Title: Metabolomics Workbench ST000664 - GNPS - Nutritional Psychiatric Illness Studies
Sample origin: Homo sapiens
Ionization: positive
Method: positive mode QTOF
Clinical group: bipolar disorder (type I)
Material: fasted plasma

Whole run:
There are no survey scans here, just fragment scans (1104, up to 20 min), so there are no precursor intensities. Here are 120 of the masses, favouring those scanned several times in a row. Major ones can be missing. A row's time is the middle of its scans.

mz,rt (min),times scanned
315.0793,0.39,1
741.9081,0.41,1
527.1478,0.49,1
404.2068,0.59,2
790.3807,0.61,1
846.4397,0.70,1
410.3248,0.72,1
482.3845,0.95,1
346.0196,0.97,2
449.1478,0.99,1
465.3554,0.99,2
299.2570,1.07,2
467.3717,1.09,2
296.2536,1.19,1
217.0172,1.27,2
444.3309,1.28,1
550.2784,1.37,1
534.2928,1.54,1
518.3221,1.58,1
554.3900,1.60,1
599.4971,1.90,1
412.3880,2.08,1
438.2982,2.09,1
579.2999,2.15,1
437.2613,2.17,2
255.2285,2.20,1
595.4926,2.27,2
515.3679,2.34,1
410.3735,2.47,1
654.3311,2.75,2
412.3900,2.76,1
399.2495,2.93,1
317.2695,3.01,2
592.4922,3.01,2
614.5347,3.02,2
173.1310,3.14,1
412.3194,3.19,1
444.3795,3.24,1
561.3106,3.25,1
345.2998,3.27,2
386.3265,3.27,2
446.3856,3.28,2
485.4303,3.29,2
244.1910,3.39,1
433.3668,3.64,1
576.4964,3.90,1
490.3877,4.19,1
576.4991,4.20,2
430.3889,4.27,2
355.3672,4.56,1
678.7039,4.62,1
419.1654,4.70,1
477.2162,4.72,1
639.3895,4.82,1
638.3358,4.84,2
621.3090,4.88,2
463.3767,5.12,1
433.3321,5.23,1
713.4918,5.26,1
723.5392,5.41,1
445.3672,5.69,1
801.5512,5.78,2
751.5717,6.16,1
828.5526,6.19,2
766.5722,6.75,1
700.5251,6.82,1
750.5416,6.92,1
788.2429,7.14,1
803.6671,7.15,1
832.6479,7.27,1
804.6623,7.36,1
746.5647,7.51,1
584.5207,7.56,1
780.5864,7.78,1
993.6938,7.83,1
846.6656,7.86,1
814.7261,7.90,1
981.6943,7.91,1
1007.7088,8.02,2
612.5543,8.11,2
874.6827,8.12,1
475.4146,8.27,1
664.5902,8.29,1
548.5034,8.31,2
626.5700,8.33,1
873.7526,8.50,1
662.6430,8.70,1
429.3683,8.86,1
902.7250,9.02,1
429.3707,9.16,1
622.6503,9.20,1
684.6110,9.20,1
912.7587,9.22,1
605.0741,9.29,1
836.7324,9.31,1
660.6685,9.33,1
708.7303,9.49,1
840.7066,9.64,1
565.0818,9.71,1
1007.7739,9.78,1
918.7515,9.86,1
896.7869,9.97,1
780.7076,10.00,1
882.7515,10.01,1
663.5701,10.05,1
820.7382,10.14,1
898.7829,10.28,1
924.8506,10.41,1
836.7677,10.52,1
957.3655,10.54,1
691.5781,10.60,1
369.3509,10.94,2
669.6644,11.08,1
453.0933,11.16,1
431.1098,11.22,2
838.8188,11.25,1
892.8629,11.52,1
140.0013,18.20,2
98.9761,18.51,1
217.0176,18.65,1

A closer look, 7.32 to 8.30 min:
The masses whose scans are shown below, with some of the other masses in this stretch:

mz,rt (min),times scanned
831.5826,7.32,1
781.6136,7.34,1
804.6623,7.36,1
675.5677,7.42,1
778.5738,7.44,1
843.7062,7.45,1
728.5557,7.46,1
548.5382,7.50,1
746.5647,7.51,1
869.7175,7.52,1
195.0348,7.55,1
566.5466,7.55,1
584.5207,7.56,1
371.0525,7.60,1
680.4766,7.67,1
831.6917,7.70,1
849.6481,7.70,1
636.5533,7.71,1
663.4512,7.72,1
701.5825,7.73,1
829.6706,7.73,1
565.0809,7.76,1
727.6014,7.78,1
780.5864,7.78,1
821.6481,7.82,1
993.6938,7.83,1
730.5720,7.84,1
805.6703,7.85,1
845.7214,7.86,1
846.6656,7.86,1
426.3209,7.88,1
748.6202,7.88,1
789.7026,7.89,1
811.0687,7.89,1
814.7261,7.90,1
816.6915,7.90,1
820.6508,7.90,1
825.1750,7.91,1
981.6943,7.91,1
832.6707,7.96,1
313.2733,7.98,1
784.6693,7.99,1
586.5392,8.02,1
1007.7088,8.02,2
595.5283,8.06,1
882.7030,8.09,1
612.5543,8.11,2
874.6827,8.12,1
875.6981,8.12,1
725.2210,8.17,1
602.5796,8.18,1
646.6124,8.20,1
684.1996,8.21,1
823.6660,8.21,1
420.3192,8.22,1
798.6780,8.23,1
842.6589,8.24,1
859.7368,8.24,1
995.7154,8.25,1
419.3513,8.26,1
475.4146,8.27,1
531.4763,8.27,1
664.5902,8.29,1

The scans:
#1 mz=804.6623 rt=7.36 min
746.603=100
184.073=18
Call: Best ion formula, uncertain: C45H92N2O7P+. What was isolated is the M+1 isotope of that ion. Estimated probability 0.61.

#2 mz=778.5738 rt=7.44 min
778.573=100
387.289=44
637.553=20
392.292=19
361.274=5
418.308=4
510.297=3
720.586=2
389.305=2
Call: Tentatively the lipid PE O-40:6 (C45H80NO7P, [M+H]+). Estimated probability 0.55.
Annotated peaks:
m/z 361.274 C23H37O3+
m/z 387.289 C25H39O3+
m/z 389.305 C25H41O3+
m/z 392.292 C20H43NO4P+
m/z 510.297 C27H45NO6P+
m/z 778.573 C45H81NO7P+ (precursor)

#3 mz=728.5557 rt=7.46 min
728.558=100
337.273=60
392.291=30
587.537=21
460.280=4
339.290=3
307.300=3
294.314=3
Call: Tentatively the lipid PE O-36:3 (C41H78NO7P, [M+H]+). Estimated probability 0.52.
Annotated peaks:
m/z 294.314 C20H40N+
m/z 307.300 C21H39O+
m/z 337.273 C21H37O3+
m/z 339.290 C21H39O3+
m/z 392.291 C20H43NO4P+
m/z 460.280 C23H43NO6P+
m/z 587.537 C39H71O3+ loss of C2H8NO4P
m/z 728.558 C41H79NO7P+ (precursor)

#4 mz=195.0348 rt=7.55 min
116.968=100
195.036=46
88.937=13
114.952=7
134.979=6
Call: Likely inorganic or metal-containing ion. Estimated probability 0.80.

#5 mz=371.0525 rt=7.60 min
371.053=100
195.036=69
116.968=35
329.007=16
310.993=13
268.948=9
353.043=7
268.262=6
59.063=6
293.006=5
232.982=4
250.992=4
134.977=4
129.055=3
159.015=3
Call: Likely metal adduct ion. Estimated probability 0.78.

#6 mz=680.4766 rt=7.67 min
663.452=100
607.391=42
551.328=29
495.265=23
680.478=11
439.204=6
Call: Likely Tris(2,4-di-tert-butylphenyl)phosphate, CC(C)(C)c1ccc(OP(=O)(Oc2ccc(C(C)(C)C)cc2C(C)(C)C)Oc2ccc(C(C)(C)C)cc2C(C)(C)C)c(C(C)(C)C)c1 or a close isomer (C42H63O4P, [M+NH4]+). Estimated probability 0.78. Likely class: Organic phosphoric acids and derivatives.
Annotated peaks:
m/z 439.204 C26H32O4P+
m/z 495.265 C30H40O4P+ loss of C12H27N
m/z 551.328 C34H48O4P+ loss of C8H19N
m/z 607.391 C38H56O4P+ loss of C4H11N
m/z 663.452 C42H64O4P+ loss of NH3
m/z 680.478 C42H67NO4P+ (precursor)
Structure candidates for C42H63O4P [M+NH4]+, most likely first:
Tris(2,4-di-tert-butylphenyl)phosphate, CC(C)(C)c1ccc(OP(=O)(Oc2ccc(C(C)(C)C)cc2C(C)(C)C)Oc2ccc(C(C)(C)C)cc2C(C)(C)C)c(C(C)(C)C)c1: 0.41
tris(3,5-ditert-butylphenyl) phosphate, CC(C)(C)c1cc(OP(=O)(Oc2cc(C(C)(C)C)cc(C(C)(C)C)c2)Oc2cc(C(C)(C)C)cc(C(C)(C)C)c2)cc(C(C)(C)C)c1: 0.04
not listed: 0.55

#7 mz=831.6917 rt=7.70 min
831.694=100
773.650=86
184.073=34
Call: Best ion formula, uncertain: C47H96N2O7P+. Another ion of the same compound would help confirm this. Estimated probability 0.50.
Annotated peaks:
m/z 184.073 C5H15NO4P+
m/z 773.650 C44H90N2O6P+ loss of C3H6O
m/z 831.694 C47H96N2O7P+ (precursor)

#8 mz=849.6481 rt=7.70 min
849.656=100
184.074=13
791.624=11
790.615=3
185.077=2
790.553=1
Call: Tentatively the lipid PC O-42:6 (C50H90NO7P, [M+H]+). What was isolated is the M+1 isotope of that ion. Estimated probability 0.54.

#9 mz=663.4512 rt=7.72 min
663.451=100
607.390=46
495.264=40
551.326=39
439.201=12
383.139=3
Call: Appears at about the same time as scan 6, and together they fit one molecule, C42H63O4P, as [M+NH4]+ there and [M+H]+ here. Level 2: Tris(2,4-di-tert-butylphenyl)phosphate | C42H63O4P | [M+H]+ | CC(C)(C)c1ccc(OP(=O)(Oc2ccc(C(C)(C)C)cc2C(C)(C)C)Oc2ccc(C(C)(C)C)cc2C(C)(C)C)c(C(C)(C)C)c1. Belongs to Organic acids and derivatives > Organic phosphoric acids and derivatives.
Annotated peaks:
m/z 383.139 C22H24O4P+
m/z 439.201 C26H32O4P+
m/z 495.264 C30H40O4P+ loss of C12H24
m/z 551.326 C34H48O4P+ loss of C8H16
m/z 607.390 C38H56O4P+ loss of C4H8
m/z 663.451 C42H64O4P+ (precursor)

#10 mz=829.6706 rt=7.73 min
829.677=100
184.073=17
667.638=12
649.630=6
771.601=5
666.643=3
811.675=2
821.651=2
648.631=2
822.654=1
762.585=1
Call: Tentatively the lipid SM 42:2;O3 (C47H93N2O7P, [M+H]+). Estimated probability 0.62.
Annotated peaks:
m/z 184.073 C5H15NO4P+
m/z 648.631 C42H82NO3+ loss of C5H12NO4P
m/z 649.630 C46H81O+
m/z 771.601 C43H84N2O7P+ loss of C4H10
m/z 811.675 C47H92N2O6P+ loss of H2O
m/z 829.677 C47H94N2O7P+ (precursor)

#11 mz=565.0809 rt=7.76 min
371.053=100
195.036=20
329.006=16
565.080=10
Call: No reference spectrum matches. Ranked ion formulas (unconfirmed): C16H27N2O16P2+ 0.21.

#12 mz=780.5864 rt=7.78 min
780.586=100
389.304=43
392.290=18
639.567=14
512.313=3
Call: Tentatively the lipid PE O-40:5 (C45H82NO7P, [M+H]+). Estimated probability 0.52.
Annotated peaks:
m/z 389.304 C25H41O3+
m/z 392.290 C20H43NO4P+
m/z 512.313 C27H47NO6P+
m/z 780.586 C45H83NO7P+ (precursor)

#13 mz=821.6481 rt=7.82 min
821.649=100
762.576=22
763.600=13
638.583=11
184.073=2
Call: Probably SM 41:2;O2, C46H91N2O6P, as [M+Na]+. Estimated probability 0.90.
Annotated peaks:
m/z 762.576 C43H82NNaO6P+ loss of C3H9N
m/z 763.600 C44H85NaO6P+ loss of C2H6N2
m/z 821.649 C46H91N2NaO6P+ (precursor)

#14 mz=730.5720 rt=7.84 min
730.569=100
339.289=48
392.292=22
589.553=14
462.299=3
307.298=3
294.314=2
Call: Tentatively the lipid PE O-36:2 (C41H80NO7P, [M+H]+). Estimated probability 0.55.
Annotated peaks:
m/z 294.314 C20H40N+
m/z 307.298 C21H39O+
m/z 339.289 C21H39O3+
m/z 462.299 C23H45NO6P+
m/z 589.553 C39H73O3+ loss of C2H8NO4P
m/z 730.569 C41H81NO7P+ (precursor)

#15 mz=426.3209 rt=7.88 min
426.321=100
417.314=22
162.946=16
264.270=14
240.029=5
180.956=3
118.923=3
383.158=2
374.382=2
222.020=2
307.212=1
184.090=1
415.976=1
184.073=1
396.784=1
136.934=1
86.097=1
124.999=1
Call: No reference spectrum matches. No confident formula. Precursor loses C6H10O5 to 264.270. By mass alone: 86.097 C5H12N+.

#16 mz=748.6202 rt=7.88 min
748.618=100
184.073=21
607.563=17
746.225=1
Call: Probably PC O-34:0, C42H86NO7P, as [M+H]+. Estimated probability 0.87.
Annotated peaks:
m/z 184.073 C5H15NO4P+
m/z 607.563 C39H75O4+
m/z 748.618 C42H87NO7P+ (precursor)

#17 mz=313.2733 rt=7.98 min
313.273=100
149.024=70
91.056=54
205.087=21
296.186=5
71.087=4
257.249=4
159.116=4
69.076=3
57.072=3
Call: Composition C19H37O3+; not identified further. A better scan would help confirm this.

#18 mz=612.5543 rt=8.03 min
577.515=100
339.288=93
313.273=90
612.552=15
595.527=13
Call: diacylglycerol; DG 16:0_18:1; C37H70O5; [M+NH4]+.
Annotated peaks:
m/z 313.273 C19H37O3+
m/z 339.288 C21H39O3+
m/z 577.515 C37H69O4+ loss of H2O + NH3
m/z 595.527 C37H71O5+ loss of NH3
m/z 612.552 C37H74NO5+ (precursor)

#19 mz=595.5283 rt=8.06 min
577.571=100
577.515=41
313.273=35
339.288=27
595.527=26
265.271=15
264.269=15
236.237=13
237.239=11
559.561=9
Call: Comes out with scan 18, and together they fit one molecule, C37H70O5, as [M+NH4]+ there and [M+H]+ here. The ion is then C37H71O5+.

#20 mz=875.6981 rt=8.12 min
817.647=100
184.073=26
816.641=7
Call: Best ion formula, uncertain: C52H96N2O6P+. Estimated probability 0.67.
Annotated peaks:
m/z 184.073 C5H15NO4P+
m/z 817.647 C50H90O6P+ loss of C2H6N2

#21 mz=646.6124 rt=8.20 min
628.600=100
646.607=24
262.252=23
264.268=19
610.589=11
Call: C42H80NO3+; most likely C42H79NO3 as [M+H]+. No structure assigned. Estimated probability 0.99. Likely class: Sphingolipids.
Annotated peaks:
m/z 262.252 C18H32N+
m/z 264.268 C18H34N+
m/z 610.589 C42H76NO+ loss of 2 H2O
m/z 628.600 C42H78NO2+ loss of H2O
m/z 646.607 C42H80NO3+ (precursor)

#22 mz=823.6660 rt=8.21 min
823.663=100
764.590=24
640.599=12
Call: Lipid SM 41:1;O2 (C46H93N2O6P, [M+Na]+); chains and positions are not fixed. Estimated probability 0.95.
Annotated peaks:
m/z 764.590 C43H84NNaO6P+ loss of C3H9N
m/z 823.663 C46H93N2NaO6P+ (precursor)

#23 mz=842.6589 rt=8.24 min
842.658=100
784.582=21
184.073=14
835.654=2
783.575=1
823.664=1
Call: [M+H]+ of PC 40:2, C48H92NO8P (rule-based lipid annotation).
Annotated peaks:
m/z 184.073 C5H15NO4P+
m/z 784.582 C44H83NO8P+ loss of C4H10
m/z 842.658 C48H93NO8P+ (precursor)

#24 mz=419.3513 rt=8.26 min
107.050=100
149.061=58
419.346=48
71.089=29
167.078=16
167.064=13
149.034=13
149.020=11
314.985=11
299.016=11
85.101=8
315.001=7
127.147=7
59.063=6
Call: Composition C27H47O3+; not identified further. A better scan would help confirm this.

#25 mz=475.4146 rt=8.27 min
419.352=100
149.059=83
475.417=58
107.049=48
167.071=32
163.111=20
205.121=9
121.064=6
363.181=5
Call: [M+H]+ of C31H54O3; a weak lead is octadecyl 3-(3-tert-butyl-4-hydroxyphenyl)propanoate, CCCCCCCCCCCCCCCCCCOC(=O)CCc1ccc(O)c(C(C)(C)C)c1 or something close to it. Estimated probability 0.58. Likely class: Fatty Acyls.
Annotated peaks:
m/z 107.049 C7H7O+
m/z 121.064 C8H9O+
m/z 149.059 C9H9O2+
m/z 163.111 C11H15O+
m/z 167.071 C9H11O3+
m/z 205.121 C13H17O2+
m/z 419.352 C27H47O3+ loss of C4H8
m/z 475.417 C31H55O3+ (precursor)

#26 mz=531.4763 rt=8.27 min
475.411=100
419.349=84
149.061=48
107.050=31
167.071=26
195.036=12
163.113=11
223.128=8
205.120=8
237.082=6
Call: Likely Irganox 1076, CCCCCCCCCCCCCCCCCCOC(=O)CCc1cc(C(C)(C)C)c(O)c(C(C)(C)C)c1 or a close isomer (C35H62O3, [M+H]+). Estimated probability 0.76. Likely class: Fatty Acyls.
Annotated peaks:
m/z 107.050 C7H7O+
m/z 149.061 C9H9O2+
m/z 163.113 C11H15O+
m/z 167.071 C9H11O3+
m/z 419.349 C27H47O3+ loss of C8H16
m/z 475.411 C31H55O3+ loss of C4H8

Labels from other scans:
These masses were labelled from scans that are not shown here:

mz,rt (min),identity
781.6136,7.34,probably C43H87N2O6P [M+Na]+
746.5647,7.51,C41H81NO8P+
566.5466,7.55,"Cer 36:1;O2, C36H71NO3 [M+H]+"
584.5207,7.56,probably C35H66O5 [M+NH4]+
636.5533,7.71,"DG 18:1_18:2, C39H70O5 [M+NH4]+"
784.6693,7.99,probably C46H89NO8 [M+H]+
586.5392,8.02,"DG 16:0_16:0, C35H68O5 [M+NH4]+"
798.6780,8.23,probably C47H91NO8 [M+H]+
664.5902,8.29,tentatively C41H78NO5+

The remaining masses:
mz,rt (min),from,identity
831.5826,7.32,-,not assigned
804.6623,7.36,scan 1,perhaps an isotope peak of C45H92N2O7P+
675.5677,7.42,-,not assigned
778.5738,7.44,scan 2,"tentatively PE O-40:6, C45H80NO7P [M+H]+"
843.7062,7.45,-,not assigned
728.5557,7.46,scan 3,"tentatively PE O-36:3, C41H78NO7P [M+H]+"
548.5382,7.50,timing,probably [M+H-H2O]+ of the molecule that gives 566.5466 (Cer 36:1;O2)
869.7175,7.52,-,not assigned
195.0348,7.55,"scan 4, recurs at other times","probably an inorganic or metal-containing ion (perhaps background, or a peak's tail)"
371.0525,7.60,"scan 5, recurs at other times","probably a metal adduct ion (perhaps background, or a peak's tail)"
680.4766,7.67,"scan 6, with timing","probably [M+NH4]+ of the molecule that gives 663.4512 (putatively Tris(2,4-di-tert-butylphenyl)phosphate), usually a lab contaminant"
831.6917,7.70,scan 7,tentatively C47H96N2O7P+
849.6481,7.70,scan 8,perhaps an isotope peak of C50H91NO7P+
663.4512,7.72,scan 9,"putatively Tris(2,4-di-tert-butylphenyl)phosphate, C42H63O4P [M+H]+, usually a lab contaminant"
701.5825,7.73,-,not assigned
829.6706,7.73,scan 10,"tentatively SM 42:2;O3, C47H93N2O7P [M+H]+"
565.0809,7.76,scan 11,not assigned
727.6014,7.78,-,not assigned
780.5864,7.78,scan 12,"tentatively PE O-40:5, C45H82NO7P [M+H]+"
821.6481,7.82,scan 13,"likely SM 41:2;O2, C46H91N2O6P [M+Na]+"
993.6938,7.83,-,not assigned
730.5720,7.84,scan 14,"tentatively PE O-36:2, C41H80NO7P [M+H]+"
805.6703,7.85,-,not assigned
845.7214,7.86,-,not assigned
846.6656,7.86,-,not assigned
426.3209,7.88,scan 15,not assigned
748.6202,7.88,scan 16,"likely PC O-34:0, C42H86NO7P [M+H]+"
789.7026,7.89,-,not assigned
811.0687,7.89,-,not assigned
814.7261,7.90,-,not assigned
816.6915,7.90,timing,probably [M+NH4]+ of the molecule that gives 821.6481 (likely SM 41:2;O2)
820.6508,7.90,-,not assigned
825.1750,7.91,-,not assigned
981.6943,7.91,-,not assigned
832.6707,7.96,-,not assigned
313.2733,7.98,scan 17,probably C19H37O3+
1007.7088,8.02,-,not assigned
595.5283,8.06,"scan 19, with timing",probably [M+H]+ of the molecule that gives 612.5543 (DG 16:0_18:1)
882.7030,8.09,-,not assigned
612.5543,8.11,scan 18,"DG 16:0_18:1, C37H70O5 [M+NH4]+"
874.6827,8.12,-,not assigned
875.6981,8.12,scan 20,tentatively C52H96N2O6P+
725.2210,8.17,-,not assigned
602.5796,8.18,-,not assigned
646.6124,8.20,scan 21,probably C42H79NO3 [M+H]+
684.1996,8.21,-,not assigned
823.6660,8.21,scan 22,"SM 41:1;O2, C46H93N2O6P [M+Na]+"
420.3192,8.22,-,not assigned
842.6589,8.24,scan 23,"PC 40:2, C48H92NO8P [M+H]+"
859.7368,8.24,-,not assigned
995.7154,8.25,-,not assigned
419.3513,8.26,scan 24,probably C27H47O3+
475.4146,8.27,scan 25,"tentatively octadecyl 3-(3-tert-butyl-4-hydroxyphenyl)propanoate or an isomer, C31H54O3 [M+H]+, usually a lab contaminant"
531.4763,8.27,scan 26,"likely Irganox 1076 or an isomer, C35H62O3 [M+H]+, usually a lab contaminant"

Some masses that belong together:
- At 7.55 min, 2 masses probably come from one molecule, Cer 36:1;O2 (C36H71NO3): 566.5466 [M+H]+ and 548.5382 [M+H-H2O]+.
- At 7.72 min, 2 masses probably come from one molecule, putatively Tris(2,4-di-tert-butylphenyl)phosphate (C42H63O4P), usually a lab contaminant: 663.4512 [M+H]+ and 680.4766 [M+NH4]+.
- At 7.82 min, 2 masses probably come from one molecule, likely SM 41:2;O2 (C46H91N2O6P): 821.6481 [M+Na]+ and 816.6915 [M+NH4]+.
- At 8.11 min, 2 masses probably come from one molecule, DG 16:0_18:1 (C37H70O5): 612.5543 [M+NH4]+ and 595.5283 [M+H]+.